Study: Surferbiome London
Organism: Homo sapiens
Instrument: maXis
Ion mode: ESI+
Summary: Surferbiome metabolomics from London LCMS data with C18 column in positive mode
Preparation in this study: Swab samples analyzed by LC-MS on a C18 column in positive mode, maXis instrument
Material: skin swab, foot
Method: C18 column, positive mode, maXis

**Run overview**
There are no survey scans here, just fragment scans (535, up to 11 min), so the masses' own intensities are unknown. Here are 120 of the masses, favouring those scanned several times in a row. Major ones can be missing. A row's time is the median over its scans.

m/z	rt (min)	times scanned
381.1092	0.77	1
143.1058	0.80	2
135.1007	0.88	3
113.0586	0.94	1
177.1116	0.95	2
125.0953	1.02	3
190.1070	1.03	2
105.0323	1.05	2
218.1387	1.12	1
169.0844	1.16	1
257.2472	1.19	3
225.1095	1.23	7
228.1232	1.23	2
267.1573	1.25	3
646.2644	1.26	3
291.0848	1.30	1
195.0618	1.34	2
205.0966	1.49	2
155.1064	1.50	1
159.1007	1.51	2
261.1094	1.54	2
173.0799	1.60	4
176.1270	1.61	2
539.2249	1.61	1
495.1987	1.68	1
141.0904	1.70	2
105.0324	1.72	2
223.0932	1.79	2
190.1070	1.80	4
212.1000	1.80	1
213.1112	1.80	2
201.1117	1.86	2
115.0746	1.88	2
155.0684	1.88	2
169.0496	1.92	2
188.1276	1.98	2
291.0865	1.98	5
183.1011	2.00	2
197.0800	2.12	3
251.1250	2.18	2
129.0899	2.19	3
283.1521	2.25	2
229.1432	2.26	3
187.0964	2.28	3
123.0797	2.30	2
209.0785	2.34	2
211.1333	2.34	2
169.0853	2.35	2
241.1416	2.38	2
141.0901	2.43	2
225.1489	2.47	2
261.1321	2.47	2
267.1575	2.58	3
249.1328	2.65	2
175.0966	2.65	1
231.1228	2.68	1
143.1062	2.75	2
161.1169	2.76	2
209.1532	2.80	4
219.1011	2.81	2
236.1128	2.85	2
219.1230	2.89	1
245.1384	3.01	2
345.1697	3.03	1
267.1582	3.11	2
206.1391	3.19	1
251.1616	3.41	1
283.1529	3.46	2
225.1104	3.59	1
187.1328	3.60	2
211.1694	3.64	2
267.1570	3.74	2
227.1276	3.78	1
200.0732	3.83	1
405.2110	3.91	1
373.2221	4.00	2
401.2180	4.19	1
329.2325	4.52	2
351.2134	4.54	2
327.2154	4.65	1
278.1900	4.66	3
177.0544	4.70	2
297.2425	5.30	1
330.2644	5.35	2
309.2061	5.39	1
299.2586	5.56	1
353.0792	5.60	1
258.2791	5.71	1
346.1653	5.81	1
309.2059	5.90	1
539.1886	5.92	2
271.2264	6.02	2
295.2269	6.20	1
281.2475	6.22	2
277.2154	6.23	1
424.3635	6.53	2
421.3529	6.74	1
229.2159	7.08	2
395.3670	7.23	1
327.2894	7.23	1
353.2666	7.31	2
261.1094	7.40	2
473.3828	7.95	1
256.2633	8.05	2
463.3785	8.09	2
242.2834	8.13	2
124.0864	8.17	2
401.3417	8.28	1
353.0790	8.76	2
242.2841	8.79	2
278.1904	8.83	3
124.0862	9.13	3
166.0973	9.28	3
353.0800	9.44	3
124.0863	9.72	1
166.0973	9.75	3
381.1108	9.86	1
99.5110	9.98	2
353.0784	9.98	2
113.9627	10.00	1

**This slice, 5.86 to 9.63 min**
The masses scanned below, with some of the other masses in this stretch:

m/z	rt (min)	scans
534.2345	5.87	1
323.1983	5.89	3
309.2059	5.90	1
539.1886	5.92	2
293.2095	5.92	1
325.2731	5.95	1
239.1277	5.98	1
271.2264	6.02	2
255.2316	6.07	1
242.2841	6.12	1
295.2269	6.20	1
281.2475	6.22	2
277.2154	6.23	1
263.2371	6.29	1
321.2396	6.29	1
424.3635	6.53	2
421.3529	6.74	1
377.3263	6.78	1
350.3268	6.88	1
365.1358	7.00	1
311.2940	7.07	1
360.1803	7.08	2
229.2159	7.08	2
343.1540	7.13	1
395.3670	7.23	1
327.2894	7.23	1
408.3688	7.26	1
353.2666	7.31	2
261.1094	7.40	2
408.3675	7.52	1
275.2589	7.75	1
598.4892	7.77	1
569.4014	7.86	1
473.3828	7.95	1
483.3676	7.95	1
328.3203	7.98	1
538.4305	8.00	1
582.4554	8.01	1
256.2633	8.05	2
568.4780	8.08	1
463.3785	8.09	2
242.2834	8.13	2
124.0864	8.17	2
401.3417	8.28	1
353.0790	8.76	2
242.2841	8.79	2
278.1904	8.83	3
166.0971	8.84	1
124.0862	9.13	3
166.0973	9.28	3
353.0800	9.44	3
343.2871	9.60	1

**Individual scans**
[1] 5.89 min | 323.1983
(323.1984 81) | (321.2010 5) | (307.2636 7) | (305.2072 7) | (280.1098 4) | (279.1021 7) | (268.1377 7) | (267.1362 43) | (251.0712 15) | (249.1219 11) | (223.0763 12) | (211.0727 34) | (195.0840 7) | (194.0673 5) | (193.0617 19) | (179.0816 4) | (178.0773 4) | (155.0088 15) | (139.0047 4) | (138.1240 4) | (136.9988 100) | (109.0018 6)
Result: Tentatively butyl 3-dibutoxyphosphorylpropanoate, CCCCOC(=O)CCP(=O)(OCCCC)OCCCC (C15H31O5P, [M+H]+). Confidence 0.68. Class: Organic phosphonic acids and derivatives. A better scan would help confirm this.
Peak assignments: 136.9988 C3H6O4P+; 155.0088 C3H8O5P+; 179.0816 C7H16O3P+; 193.0617 C7H14O4P+; 211.0727 C7H16O5P+; 323.1984 C15H32O5P+ precursor
Chance of each structure for C15H31O5P [M+H]+: butyl 3-dibutoxyphosphorylpropanoate, CCCCOC(=O)CCP(=O)(OCCCC)OCCCC (0.68); not listed (0.32)

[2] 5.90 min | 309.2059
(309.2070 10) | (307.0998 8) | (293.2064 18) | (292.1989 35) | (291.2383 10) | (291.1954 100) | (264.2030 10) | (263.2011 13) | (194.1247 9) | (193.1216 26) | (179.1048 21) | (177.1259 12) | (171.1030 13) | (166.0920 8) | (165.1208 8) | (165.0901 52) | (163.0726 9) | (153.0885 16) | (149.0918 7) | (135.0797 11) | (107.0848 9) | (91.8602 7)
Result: The ion is C18H29O4+. A better scan would help confirm this. Confidence 0.93.
Peak assignments: 107.0848 C8H11+; 135.0797 C9H11O+; 165.0901 C10H13O2+; 177.1259 C12H17O+; 193.1216 C12H17O2+; 263.2011 C17H27O2+ loss of CH2O2; 291.1954 C18H27O3+ loss of H2O; 309.2070 C18H29O4+ precursor

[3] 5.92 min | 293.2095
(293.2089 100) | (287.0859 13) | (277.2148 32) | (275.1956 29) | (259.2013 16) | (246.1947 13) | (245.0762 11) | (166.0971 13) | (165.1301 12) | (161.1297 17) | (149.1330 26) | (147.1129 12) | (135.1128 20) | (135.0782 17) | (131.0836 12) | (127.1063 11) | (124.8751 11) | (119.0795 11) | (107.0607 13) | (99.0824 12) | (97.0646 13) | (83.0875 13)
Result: Tentative composition C18H29O3+. A better scan would help confirm this. Much of the strong signal is not assigned to this ion.

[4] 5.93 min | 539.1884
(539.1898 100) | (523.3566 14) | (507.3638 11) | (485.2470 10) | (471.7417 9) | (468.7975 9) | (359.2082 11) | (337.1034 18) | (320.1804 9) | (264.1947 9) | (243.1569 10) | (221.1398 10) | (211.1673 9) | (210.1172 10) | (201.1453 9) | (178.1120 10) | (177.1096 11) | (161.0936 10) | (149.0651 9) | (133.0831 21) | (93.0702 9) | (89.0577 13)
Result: The ion is C27H32NaO10+. This ion alone may not settle the call.

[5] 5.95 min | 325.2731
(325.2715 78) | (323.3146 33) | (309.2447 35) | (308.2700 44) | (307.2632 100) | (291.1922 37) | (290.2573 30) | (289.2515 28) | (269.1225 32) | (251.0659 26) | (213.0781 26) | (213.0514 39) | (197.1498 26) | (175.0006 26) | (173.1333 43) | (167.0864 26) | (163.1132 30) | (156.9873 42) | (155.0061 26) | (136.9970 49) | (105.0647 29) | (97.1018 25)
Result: Tentative composition C20H37O3+. Much of the strong signal is not assigned to this ion.

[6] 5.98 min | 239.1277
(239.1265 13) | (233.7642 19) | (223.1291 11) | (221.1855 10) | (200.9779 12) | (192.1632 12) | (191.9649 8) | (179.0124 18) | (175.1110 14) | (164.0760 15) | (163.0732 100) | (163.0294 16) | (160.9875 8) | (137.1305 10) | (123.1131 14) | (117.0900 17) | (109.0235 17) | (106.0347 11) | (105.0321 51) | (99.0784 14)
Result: Tentative composition C13H19O4+. Much of the strong signal is not assigned to this ion.

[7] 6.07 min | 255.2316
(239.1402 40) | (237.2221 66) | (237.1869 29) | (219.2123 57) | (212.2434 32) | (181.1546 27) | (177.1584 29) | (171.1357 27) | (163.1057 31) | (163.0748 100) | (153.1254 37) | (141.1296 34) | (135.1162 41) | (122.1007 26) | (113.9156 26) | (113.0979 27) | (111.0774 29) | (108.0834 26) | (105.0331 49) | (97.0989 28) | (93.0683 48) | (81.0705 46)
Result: Tentative composition C16H31O2+. Much of the strong signal is not assigned to this ion.

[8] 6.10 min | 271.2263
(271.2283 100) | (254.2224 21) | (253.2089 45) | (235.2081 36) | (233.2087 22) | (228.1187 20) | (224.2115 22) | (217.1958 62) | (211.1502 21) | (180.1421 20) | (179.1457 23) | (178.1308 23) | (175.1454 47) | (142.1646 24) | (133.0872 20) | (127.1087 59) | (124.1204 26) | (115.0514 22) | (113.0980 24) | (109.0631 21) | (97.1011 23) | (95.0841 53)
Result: By mass alone: 97.1011 C7H13+.

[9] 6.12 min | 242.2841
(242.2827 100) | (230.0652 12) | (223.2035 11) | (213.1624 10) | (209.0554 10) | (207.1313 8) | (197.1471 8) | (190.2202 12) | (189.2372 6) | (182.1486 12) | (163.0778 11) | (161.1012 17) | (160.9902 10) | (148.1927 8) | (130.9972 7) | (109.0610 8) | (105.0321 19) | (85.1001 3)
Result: Tentative composition C16H36N+.

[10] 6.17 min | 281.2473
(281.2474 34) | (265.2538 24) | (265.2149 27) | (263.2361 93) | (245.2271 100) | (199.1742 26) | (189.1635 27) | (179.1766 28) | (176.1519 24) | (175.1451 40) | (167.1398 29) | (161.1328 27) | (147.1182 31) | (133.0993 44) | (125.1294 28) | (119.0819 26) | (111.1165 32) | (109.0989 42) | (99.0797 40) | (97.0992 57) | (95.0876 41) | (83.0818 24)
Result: The ion is C18H33O2+. Much of the strong signal is not assigned to this ion.

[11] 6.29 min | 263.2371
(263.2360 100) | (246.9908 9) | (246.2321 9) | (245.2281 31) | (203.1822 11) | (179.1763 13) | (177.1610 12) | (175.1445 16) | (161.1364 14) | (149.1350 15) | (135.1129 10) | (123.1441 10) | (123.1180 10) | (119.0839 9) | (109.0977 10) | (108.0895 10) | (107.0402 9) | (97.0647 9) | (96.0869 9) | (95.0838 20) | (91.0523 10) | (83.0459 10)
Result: The ion is C18H31O+.

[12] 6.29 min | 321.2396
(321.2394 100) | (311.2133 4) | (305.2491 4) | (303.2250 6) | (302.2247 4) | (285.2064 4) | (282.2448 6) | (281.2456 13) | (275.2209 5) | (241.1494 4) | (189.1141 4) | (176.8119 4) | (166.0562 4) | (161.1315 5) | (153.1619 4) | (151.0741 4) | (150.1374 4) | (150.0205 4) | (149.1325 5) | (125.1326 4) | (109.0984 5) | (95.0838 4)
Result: By mass alone: 161.1315 C12H17+, 125.1326 C9H17+.

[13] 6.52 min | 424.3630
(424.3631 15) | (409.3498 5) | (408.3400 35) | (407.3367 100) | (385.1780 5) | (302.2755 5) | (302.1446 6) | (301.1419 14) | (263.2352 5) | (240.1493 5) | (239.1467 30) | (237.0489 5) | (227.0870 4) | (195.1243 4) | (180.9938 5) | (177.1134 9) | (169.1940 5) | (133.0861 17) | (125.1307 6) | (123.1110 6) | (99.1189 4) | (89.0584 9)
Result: [M+NH4]+ of C22H46O6; a weak lead is Laureth-5, CCCCCCCCCCCCOCCOCCOCCOCCOCCO or something close to it. A better scan would help confirm this. Confidence 0.53.
Peak assignments: 169.1940 C12H25+; 239.1467 C10H23O6+; 407.3367 C22H47O6+ loss of NH3; 424.3631 C22H50NO6+ precursor

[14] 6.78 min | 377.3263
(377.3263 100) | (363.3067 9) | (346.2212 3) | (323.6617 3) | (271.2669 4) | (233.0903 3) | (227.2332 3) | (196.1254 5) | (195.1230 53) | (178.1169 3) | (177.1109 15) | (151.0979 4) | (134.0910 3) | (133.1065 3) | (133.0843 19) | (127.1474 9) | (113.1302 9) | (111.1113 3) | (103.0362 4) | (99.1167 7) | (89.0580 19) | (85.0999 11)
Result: Ion C21H45O5+, likely [M+H]+ of C21H44O5; structure open. A better scan would help confirm this. Confidence 0.83.
Peak assignments: 85.0999 C6H13+; 99.1167 C7H15+; 127.1474 C9H19+; 195.1230 C8H19O5+; 363.3067 C20H43O5+ loss of CH2; 377.3263 C21H45O5+ precursor

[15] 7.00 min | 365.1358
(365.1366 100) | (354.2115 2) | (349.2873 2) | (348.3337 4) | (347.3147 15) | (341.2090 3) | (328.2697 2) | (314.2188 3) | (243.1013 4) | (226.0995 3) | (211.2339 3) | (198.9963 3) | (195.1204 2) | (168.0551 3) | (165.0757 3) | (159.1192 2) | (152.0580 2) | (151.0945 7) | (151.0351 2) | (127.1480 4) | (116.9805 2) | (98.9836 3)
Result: By mass alone: 127.1480 C9H19+.

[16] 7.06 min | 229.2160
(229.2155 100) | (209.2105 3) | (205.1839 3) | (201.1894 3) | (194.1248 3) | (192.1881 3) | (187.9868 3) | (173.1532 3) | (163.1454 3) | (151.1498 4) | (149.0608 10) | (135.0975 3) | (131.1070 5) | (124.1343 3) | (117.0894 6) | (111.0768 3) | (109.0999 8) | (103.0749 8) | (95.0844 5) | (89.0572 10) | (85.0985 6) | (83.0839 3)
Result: The ion is C14H29O2+.

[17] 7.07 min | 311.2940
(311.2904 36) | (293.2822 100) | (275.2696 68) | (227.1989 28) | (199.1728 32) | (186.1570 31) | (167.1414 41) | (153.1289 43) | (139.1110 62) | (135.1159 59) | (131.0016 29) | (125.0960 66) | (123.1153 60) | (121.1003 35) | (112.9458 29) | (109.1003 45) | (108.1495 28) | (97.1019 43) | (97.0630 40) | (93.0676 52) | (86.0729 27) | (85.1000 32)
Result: The ion is C20H39O2+.

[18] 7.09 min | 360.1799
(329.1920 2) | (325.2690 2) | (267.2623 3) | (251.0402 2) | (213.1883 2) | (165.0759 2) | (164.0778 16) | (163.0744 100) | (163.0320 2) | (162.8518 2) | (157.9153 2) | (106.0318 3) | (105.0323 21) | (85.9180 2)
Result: The ion is C20H26NO5+. A better scan would help confirm this. Confidence 0.91.
Peak assignments: 105.0323 C7H5O+; 163.0744 C10H11O2+

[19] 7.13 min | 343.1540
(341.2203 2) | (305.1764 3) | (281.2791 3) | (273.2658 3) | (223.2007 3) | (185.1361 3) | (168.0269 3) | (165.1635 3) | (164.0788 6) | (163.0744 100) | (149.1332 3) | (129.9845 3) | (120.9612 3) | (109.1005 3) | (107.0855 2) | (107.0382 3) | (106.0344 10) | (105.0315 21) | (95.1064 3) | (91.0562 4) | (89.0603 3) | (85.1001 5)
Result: [M+H]+ of C20H22O5; a weak lead is Di(propylene glycol) dibenzoate, CC(COCC(C)OC(=O)c1ccccc1)OC(=O)c1ccccc1 or something close to it. A better scan would help confirm this. Confidence 0.69.
Peak assignments: 85.1001 C6H13+; 163.0744 C10H11O2+
Chance of each structure for C20H22O5 [M+H]+: Di(propylene glycol) dibenzoate, CC(COCC(C)OC(=O)c1ccccc1)OC(=O)c1ccccc1 (0.41); 2-(2-benzoyloxypropoxy)propyl benzoate, CC(COC(=O)c1ccccc1)OCC(C)OC(=O)c1ccccc1 (0.06); 3-(3-benzoyloxypropoxy)propyl benzoate, O=C(OCCCOCCCOC(=O)c1ccccc1)c1ccccc1 (0.05); not listed (0.48)

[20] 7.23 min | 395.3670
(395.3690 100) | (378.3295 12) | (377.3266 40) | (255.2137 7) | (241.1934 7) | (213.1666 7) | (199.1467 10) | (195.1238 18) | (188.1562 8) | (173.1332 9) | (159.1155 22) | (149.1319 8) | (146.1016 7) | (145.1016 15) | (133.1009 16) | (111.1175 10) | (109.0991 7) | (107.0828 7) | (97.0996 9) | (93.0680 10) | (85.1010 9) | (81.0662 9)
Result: By mass alone: 159.1155 C12H15+, 149.1319 C11H17+, 133.1009 C10H13+, 85.1010 C6H13+.

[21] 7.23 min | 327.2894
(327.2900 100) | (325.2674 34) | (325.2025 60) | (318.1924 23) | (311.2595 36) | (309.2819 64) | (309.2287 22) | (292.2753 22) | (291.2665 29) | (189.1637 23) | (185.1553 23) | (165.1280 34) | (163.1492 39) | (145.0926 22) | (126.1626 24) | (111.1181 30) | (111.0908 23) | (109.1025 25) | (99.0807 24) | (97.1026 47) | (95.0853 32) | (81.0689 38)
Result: The ion is C20H39O3+.

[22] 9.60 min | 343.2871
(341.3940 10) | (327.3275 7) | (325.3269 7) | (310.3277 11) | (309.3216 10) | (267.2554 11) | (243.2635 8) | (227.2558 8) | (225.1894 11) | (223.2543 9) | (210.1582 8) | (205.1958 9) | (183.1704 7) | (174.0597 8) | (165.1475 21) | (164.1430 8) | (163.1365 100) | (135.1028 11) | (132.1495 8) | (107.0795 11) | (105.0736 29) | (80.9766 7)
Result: By mass alone: 164.1430 C11H18N+, 132.1495 C6H18N3+.

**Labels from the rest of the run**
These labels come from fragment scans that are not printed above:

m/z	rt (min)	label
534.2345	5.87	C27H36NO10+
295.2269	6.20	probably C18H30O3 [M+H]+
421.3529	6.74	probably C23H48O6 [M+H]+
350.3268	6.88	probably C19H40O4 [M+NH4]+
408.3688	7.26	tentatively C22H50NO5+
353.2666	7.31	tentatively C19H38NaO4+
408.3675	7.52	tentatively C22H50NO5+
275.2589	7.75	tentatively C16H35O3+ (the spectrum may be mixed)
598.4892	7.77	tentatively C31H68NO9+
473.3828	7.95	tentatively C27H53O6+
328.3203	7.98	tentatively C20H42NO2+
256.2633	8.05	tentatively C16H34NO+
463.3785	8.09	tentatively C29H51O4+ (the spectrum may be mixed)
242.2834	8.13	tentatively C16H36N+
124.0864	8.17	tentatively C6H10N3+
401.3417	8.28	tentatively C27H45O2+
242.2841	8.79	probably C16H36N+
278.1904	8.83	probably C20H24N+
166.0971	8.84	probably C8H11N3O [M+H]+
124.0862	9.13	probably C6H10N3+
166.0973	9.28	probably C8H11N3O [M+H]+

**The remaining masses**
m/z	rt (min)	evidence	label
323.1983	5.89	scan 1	tentatively butyl 3-dibutoxyphosphorylpropanoate, C15H31O5P [M+H]+, usually a lab contaminant
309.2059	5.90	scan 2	probably C18H29O4+
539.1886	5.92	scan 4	probably C27H32NaO10+
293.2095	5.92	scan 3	tentatively C18H29O3+ (the spectrum may be mixed)
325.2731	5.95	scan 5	tentatively C20H37O3+ (the spectrum may be mixed)
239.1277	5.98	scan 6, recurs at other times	tentatively C13H19O4+ (the spectrum may be mixed) (perhaps background, or a peak's tail)
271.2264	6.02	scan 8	unlabelled
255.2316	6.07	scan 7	tentatively C16H31O2+ (the spectrum may be mixed)
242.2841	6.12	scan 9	tentatively C16H36N+
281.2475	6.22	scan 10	probably C18H33O2+ (the spectrum may be mixed)
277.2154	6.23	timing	probably [M+H-H2O]+ of the molecule that gives 295.2269 (C18H30O3)
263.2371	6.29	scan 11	probably C18H31O+
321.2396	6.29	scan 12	unlabelled
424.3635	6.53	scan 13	tentatively Laureth-5 or an isomer, C22H46O6 [M+NH4]+, usually a lab contaminant
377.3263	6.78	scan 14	probably C21H44O5 [M+H]+
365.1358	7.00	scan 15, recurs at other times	unlabelled (perhaps background, or a peak's tail)
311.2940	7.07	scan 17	probably C20H39O2+
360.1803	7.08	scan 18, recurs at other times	probably C20H26NO5+ (perhaps background, or a peak's tail)
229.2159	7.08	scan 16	probably C14H29O2+
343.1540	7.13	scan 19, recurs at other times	tentatively Di(propylene glycol) dibenzoate or an isomer, C20H22O5 [M+H]+, usually a lab contaminant (perhaps background, or a peak's tail)
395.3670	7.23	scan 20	unlabelled
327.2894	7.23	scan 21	probably C20H39O3+
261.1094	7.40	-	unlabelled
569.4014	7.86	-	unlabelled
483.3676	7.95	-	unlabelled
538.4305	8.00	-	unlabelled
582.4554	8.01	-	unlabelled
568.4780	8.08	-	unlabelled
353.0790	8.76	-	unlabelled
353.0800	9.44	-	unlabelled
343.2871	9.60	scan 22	unlabelled

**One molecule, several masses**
- At 6.20 min, 2 masses probably come from one molecule, C18H30O3: 295.2269 [M+H]+ and 277.2154 [M+H-H2O]+.